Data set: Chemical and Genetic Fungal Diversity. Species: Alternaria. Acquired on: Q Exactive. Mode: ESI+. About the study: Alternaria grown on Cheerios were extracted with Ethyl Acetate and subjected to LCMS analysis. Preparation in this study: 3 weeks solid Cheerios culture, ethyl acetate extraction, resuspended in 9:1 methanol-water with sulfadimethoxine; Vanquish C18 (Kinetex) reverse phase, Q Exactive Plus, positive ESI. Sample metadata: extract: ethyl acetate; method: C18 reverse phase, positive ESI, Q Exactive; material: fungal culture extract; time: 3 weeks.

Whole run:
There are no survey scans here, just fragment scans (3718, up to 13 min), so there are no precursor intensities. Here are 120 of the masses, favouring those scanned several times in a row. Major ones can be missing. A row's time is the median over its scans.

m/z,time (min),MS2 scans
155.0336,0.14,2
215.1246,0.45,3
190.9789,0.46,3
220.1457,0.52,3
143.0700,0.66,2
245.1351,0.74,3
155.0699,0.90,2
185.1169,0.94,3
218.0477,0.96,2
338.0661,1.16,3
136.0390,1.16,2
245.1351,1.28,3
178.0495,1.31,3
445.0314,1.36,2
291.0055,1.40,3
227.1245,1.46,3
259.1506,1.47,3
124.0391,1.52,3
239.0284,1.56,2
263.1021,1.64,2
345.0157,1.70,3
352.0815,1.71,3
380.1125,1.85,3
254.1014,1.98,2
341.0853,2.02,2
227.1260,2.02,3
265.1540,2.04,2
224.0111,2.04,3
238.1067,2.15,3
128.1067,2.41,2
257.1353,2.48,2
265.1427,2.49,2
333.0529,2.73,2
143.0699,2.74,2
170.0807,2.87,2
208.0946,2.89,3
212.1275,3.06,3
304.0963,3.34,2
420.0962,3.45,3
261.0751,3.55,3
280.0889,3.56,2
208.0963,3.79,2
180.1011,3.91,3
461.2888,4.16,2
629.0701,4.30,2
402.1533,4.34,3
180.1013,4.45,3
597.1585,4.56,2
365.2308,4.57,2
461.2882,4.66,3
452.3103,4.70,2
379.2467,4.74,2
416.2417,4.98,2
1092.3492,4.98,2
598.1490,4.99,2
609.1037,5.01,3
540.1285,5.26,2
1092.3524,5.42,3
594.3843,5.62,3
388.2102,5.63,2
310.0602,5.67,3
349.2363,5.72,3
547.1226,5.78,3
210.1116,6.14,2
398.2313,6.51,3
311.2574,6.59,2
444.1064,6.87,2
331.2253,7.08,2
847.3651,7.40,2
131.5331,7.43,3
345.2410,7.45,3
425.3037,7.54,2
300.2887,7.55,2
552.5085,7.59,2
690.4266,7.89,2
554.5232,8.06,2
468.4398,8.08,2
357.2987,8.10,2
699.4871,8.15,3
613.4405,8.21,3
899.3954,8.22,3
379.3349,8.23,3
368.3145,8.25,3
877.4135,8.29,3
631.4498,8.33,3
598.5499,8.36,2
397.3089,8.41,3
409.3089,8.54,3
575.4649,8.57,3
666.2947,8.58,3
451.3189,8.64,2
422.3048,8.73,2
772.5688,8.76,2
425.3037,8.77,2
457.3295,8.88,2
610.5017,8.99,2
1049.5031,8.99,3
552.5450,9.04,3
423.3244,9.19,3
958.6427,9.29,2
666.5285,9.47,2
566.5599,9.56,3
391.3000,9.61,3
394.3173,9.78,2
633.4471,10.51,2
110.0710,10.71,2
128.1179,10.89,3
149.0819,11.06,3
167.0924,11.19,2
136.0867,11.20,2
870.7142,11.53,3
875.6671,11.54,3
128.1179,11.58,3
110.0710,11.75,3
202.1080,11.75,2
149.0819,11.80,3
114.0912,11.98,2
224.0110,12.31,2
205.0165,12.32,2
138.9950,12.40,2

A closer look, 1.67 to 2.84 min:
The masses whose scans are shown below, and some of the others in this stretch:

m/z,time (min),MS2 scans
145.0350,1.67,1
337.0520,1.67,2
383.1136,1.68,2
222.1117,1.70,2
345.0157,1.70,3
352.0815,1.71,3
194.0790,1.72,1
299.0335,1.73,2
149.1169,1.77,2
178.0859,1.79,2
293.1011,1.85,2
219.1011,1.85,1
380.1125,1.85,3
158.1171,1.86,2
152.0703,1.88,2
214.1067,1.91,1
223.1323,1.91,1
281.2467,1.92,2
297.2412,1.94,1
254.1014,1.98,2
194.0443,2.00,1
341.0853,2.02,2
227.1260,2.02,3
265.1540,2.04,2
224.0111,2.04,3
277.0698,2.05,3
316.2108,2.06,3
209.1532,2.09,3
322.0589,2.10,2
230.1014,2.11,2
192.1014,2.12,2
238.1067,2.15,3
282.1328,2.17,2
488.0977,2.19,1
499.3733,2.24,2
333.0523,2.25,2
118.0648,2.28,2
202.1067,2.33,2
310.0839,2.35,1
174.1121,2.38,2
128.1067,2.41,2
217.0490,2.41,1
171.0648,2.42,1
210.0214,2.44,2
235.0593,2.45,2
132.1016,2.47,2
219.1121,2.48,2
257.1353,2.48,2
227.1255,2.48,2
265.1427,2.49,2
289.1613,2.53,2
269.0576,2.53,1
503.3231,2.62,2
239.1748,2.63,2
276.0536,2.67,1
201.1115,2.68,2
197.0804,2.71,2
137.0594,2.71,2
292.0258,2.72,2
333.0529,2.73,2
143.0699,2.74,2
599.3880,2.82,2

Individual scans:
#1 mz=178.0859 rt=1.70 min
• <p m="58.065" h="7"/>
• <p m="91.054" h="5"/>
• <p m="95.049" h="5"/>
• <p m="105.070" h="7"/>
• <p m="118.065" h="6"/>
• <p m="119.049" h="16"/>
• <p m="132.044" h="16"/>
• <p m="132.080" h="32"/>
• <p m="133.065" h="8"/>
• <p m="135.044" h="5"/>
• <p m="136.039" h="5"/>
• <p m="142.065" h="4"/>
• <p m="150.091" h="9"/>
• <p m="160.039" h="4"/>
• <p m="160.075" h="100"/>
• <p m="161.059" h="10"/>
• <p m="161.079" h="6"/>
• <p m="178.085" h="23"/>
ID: Composition C10H12NO2+; not identified further. (p = 1.00)

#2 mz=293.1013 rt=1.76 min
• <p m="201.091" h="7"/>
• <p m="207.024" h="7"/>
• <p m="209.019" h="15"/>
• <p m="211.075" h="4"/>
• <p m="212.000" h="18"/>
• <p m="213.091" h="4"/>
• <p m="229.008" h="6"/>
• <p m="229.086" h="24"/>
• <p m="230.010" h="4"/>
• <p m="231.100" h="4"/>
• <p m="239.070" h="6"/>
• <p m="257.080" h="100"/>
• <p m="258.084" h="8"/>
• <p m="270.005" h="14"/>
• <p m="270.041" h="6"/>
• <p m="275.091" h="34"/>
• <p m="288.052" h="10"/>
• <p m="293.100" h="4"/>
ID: Level 3: C15H16O6 | [M+H]+ | Altenuene or isomer | OC1C=C2c3cc(OC)cc(O)c3C(=O)OC2(C)CC1O. Class: Organoheterocyclic compounds / Benzopyrans.

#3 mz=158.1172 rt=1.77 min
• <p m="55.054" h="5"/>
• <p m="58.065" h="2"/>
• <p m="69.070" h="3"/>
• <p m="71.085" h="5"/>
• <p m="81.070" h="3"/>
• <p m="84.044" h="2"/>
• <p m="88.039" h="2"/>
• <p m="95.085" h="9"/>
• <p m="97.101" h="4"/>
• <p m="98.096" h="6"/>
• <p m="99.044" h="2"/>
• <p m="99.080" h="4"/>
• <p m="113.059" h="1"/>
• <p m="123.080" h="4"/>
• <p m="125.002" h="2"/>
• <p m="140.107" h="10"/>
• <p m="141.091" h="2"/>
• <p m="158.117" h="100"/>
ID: Composition C8H16NO2+; not identified further. (p = 0.98)

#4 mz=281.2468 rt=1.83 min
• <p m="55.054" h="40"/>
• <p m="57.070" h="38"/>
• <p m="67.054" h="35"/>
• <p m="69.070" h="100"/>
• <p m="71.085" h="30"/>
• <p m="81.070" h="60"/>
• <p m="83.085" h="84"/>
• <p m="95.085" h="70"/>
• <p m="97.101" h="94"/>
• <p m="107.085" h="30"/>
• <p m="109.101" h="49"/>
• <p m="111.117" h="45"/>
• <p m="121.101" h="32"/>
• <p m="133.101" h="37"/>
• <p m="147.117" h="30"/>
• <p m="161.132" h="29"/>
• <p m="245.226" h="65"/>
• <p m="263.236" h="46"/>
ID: Composition C18H33O2+; not identified further. (p = 1.00) Class: Fatty Acyls.

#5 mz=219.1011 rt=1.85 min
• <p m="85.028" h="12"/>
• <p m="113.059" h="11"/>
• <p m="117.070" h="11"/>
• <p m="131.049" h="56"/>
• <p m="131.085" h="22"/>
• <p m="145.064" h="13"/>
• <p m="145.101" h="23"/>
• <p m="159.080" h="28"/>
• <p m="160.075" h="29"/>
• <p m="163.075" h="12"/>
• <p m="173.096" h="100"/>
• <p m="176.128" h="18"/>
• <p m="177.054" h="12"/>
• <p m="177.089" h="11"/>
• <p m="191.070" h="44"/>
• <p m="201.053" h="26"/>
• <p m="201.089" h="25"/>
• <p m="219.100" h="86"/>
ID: Composition C13H15O3+; not identified further. (p = 0.99)

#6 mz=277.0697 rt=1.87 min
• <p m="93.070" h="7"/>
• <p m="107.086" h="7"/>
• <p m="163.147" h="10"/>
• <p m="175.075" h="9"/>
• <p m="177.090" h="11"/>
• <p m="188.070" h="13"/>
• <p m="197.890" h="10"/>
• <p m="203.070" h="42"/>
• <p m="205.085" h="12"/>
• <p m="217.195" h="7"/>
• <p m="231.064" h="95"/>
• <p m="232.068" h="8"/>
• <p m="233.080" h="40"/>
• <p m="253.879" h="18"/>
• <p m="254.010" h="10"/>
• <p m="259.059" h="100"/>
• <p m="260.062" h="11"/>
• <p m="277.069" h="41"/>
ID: Composition C14H13O6+; not identified further. (p = 1.00)

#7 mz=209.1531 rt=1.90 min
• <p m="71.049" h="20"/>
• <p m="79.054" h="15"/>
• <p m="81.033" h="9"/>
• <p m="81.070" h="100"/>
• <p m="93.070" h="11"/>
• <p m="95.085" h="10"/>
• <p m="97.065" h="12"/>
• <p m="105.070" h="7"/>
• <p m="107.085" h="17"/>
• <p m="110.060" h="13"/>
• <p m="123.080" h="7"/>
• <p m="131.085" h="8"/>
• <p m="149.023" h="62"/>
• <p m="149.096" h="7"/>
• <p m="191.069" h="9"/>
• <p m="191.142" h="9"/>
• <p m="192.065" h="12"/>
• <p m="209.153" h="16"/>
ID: Composition C13H21O2+; not identified further. (p = 1.00)

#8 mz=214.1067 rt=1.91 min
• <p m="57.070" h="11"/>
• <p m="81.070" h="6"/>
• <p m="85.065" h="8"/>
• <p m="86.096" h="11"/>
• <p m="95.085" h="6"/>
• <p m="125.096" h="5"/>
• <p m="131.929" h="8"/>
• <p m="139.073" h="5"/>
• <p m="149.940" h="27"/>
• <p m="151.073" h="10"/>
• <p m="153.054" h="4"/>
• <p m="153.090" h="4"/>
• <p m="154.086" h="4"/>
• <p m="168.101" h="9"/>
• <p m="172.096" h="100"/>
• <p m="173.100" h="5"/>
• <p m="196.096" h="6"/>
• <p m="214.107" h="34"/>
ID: C10H16NO4+; most likely C10H15NO4 as [M+H]+. No structure assigned. (p = 0.77)

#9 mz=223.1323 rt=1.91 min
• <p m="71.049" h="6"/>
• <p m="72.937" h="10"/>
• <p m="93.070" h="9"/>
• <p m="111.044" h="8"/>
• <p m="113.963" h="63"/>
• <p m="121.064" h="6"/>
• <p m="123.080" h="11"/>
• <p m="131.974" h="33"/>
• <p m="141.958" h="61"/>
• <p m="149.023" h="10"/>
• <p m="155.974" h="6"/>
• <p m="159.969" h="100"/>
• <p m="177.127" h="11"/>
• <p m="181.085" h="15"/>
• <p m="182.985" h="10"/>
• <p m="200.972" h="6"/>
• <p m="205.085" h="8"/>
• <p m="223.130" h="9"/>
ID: Losses from the precursor: C3H6 to 181.085, CH2O2 to 177.127. Tentative composition C13H19O3+. Much of the strong signal is not assigned to this ion.

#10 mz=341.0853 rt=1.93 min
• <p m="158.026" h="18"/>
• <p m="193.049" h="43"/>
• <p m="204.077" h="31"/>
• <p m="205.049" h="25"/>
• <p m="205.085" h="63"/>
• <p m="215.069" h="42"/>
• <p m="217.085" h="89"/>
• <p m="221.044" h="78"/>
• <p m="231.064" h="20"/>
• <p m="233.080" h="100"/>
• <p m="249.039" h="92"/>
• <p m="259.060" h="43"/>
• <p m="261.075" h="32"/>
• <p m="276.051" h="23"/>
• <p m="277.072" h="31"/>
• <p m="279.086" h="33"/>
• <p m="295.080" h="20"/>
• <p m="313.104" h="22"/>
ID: C15H17O9+; most likely C15H16O9 as [M+H]+. No structure assigned. (p = 0.97)

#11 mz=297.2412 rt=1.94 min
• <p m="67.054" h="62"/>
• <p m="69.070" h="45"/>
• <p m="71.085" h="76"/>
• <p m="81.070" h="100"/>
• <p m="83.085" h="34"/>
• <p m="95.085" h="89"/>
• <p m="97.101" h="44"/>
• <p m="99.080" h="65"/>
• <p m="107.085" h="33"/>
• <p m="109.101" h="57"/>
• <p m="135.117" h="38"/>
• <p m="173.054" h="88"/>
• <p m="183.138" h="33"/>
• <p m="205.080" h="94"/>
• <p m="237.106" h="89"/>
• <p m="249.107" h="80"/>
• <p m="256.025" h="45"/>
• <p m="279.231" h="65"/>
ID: Composition C18H33O3+; not identified further. (p = 1.00)

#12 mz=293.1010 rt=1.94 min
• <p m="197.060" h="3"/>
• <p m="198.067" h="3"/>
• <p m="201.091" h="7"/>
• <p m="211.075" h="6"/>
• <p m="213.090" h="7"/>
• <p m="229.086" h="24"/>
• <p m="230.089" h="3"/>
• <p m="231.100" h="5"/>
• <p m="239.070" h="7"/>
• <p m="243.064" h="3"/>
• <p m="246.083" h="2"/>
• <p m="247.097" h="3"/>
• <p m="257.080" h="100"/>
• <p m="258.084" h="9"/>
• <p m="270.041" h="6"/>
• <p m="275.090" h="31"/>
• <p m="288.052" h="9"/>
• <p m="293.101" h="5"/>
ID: Level 3: C15H16O6 | [M+H]+ | Altenuene or isomer | COc1cc(O)c2c(c1)C1=CC(O)C(O)CC1(C)OC2=O. Compound class: Benzopyrans.

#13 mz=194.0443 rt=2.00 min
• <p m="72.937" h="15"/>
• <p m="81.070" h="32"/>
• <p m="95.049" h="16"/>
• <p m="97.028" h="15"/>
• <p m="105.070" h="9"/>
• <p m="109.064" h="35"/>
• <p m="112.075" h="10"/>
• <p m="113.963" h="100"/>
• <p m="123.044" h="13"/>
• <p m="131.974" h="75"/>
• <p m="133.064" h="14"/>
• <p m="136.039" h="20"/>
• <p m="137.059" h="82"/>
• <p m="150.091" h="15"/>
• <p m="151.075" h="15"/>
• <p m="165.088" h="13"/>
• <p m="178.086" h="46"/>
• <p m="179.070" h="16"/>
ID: Tentative composition C9H8NO4+. The call may need more than this one scan. Much of the strong signal is not assigned to this ion.

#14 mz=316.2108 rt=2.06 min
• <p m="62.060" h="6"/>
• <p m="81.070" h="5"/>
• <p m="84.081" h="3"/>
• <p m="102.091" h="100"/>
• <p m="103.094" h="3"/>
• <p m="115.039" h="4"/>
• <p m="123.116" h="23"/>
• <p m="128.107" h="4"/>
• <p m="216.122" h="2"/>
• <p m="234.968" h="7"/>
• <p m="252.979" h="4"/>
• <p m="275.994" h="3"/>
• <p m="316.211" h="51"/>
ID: C16H30NO5+; most likely C16H29NO5 as [M+H]+. No structure assigned. (p = 0.90). Class: Fatty Acyls.
Candidates for C16H29NO5 [M+H]+, with the chance of each: COC(=O)CCC(=O)OCCN1C(C)(C)CC(O)CC1(C)C: 0.11; CC1(C)CC(OC(=O)CCCC(=O)O)CC(C)(C)N1CCO (in silico): 0.03; COC(=O)CCC(=O)OC1CC(C)(C)N(CCO)C(C)(C)C1 (in silico): 0.03; something else: 0.83

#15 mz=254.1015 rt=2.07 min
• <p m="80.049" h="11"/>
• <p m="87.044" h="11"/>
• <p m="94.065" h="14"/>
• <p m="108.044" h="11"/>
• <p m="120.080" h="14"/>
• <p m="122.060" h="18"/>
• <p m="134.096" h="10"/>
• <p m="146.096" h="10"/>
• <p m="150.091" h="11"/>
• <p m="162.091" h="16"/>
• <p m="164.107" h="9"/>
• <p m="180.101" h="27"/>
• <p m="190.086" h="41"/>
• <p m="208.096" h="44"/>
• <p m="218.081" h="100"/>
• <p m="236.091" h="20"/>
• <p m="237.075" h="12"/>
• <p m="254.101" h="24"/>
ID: Composition C12H16NO5+; not identified further. (p = 1.00)

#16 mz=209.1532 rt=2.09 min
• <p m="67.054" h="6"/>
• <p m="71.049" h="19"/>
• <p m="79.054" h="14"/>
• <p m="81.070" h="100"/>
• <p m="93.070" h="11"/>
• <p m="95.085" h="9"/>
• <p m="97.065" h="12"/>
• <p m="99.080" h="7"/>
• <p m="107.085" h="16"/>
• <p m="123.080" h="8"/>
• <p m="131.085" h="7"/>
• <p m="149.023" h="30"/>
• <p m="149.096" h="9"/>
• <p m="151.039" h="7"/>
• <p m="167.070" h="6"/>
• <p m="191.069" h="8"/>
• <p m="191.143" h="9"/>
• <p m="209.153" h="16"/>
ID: Composition C13H21O2+; not identified further. (p = 1.00)

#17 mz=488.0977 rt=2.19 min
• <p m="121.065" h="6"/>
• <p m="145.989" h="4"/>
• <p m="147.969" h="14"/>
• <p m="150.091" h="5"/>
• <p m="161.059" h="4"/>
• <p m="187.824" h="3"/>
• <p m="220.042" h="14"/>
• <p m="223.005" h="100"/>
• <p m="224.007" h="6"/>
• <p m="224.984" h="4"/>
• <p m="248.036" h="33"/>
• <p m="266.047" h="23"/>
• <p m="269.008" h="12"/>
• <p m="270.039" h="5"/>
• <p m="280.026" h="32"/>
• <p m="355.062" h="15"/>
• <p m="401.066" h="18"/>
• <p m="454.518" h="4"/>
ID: Small ions: 150.091 C9H12NO+, 121.065 C8H9O+. Formula: undetermined. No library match.

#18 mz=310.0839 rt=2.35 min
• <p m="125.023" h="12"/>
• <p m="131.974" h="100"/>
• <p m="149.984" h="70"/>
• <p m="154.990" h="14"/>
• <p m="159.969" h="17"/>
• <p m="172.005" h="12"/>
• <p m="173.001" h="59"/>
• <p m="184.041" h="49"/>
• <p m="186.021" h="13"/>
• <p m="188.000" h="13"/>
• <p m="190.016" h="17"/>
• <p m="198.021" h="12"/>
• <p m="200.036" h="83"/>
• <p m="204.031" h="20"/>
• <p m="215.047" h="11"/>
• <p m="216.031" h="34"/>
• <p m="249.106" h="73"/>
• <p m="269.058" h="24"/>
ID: Small ions: 125.023 C6H5O3+. Formula: undetermined. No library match.

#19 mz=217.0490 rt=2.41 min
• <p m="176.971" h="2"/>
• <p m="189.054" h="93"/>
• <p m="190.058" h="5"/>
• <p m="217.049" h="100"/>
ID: Composition C12H9O4+; not identified further. (p = 1.00).
Candidates for C12H10O5 [M+H-H2O]+, with the chance of each: Cc1c(CC(=O)O)c(=O)oc2cc(O)ccc12: 0.10; something else: 0.90

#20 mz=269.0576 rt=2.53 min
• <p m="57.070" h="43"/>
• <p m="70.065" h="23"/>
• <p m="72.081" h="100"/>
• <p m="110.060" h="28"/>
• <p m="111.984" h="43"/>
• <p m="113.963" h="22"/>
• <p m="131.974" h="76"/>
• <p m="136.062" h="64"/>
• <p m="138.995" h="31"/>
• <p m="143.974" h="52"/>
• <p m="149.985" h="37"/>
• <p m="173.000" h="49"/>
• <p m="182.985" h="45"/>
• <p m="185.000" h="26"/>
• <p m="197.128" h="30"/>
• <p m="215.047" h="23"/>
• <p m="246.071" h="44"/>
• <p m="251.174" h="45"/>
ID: Small ions: 136.062 C5H6N5+, 110.060 C6H8NO+, 72.081 C4H10N+, 70.065 C4H8N+, 57.070 C4H9+. Formula: undetermined. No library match.

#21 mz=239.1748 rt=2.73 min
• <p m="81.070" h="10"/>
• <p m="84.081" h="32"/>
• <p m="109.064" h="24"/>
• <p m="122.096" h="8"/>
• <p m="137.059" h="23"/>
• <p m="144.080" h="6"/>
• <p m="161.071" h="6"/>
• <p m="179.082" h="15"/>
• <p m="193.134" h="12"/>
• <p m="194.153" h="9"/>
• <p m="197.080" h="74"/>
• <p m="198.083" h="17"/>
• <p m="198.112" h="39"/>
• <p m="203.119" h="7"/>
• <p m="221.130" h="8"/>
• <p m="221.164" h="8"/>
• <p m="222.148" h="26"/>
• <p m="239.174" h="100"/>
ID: Losses from the precursor: NH3 to 222.148, H2O to 221.164, CH3NO to 194.153, C2H6O to 193.134. Tentative composition C13H23N2O2+. This ion alone may not settle the call.

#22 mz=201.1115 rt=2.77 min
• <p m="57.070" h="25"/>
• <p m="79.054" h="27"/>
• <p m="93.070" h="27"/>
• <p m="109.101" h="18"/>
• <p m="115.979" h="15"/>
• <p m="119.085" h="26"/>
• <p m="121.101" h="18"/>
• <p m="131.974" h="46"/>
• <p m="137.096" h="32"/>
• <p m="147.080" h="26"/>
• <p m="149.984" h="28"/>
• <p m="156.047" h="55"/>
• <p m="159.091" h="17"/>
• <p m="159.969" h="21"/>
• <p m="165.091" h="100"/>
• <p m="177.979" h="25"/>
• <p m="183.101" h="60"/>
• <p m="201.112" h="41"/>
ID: Losses from the precursor: H2O to 183.101, 2 H2O to 165.091, 3 H2O to 147.080, CH2O2 + H2O to 137.096. C10H17O4+; most likely C10H16O4 as [M+H]+. No structure assigned. (p = 0.87)

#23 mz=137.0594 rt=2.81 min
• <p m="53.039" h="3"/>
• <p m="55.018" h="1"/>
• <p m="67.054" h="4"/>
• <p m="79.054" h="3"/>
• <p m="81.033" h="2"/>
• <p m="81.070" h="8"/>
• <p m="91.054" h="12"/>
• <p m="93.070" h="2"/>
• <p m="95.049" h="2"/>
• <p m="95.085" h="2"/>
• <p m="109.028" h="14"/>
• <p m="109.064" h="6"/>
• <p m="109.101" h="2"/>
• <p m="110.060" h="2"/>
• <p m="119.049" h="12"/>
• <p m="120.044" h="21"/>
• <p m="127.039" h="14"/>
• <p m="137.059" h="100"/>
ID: Losses from the precursor: H2O to 119.049, CO to 109.064, C2H4 to 109.028, CH2O2 to 91.054. Composition C8H9O2+; not identified further. (p = 1.00)

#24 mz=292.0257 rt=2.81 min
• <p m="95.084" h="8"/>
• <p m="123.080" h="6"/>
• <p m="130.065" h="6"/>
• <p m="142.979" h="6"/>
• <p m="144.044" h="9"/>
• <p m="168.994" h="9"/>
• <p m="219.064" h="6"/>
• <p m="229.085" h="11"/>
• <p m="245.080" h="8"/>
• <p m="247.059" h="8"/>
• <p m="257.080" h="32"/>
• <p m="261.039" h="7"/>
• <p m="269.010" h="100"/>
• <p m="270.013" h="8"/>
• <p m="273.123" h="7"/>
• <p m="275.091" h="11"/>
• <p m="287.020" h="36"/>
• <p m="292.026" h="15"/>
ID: Small ions: 130.065 C9H8N+. Formula: undetermined. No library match.

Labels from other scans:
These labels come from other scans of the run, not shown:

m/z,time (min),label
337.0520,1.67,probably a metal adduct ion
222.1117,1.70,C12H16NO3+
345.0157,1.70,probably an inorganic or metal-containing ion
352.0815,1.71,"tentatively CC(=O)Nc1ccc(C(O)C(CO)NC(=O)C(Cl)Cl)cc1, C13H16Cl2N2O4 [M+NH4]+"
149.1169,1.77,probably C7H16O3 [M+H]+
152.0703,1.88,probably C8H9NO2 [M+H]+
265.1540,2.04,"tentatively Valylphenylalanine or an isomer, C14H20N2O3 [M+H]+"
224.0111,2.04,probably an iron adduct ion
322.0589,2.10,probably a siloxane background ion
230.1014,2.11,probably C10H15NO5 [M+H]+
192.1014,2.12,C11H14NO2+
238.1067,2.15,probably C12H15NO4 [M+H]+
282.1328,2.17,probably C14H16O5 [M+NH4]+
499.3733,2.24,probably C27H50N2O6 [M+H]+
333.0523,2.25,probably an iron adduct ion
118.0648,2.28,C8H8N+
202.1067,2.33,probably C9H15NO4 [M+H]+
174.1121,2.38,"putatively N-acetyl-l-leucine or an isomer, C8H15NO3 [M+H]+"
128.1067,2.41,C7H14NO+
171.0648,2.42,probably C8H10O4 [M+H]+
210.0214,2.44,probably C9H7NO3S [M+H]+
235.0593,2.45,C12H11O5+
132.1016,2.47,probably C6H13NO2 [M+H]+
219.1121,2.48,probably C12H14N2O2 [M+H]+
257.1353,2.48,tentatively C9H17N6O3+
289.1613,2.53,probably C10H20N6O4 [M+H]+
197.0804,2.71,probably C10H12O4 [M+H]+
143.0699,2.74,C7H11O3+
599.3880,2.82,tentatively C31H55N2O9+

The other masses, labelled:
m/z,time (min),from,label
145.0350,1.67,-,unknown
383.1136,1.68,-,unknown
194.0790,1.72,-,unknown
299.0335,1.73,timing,probably [M+H-2H2O]+ of the molecule that gives 352.0815 (tentatively CC(=O)Nc1ccc(C(O)C(CO)NC(=O)C(Cl)Cl)cc1)
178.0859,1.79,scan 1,C10H12NO2+
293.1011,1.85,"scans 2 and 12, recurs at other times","tentatively Altenuene or an isomer, C15H16O6 [M+H]+ (perhaps background, or a peak's tail)"
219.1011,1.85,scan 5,C13H15O3+
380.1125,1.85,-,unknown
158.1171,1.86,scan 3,C8H16NO2+
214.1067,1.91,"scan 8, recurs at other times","probably C10H15NO4 [M+H]+ (perhaps background, or a peak's tail)"
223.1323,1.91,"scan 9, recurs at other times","tentatively C13H19O3+ (the spectrum may be mixed) (perhaps background, or a peak's tail)"
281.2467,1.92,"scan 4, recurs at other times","C18H33O2+ (perhaps background, or a peak's tail)"
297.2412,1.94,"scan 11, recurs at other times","C18H33O3+ (perhaps background, or a peak's tail)"
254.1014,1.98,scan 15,C12H16NO5+
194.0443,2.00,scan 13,tentatively C9H8NO4+ (the spectrum may be mixed)
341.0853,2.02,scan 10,probably C15H16O9 [M+H]+
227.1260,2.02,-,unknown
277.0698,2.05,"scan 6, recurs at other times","C14H13O6+ (perhaps background, or a peak's tail)"
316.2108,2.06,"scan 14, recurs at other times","probably C16H29NO5 [M+H]+ (perhaps background, or a peak's tail)"
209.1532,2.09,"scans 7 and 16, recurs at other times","C13H21O2+ (perhaps background, or a peak's tail)"
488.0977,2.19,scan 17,unknown
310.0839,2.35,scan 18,unknown
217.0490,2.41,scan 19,C12H9O4+
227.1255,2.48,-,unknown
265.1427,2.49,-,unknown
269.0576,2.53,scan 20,unknown
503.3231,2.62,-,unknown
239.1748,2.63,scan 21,tentatively C13H23N2O2+
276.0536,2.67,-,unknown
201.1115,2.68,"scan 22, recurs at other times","probably C10H16O4 [M+H]+ (perhaps background, or a peak's tail)"
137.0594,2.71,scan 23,C8H9O2+
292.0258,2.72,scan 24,unknown
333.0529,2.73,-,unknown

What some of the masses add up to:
- At 1.71 min, 2 masses probably come from one molecule, tentatively CC(=O)Nc1ccc(C(O)C(CO)NC(=O)C(Cl)Cl)cc1 (C13H16Cl2N2O4): 352.0815 [M+NH4]+ and 299.0335 [M+H-2H2O]+.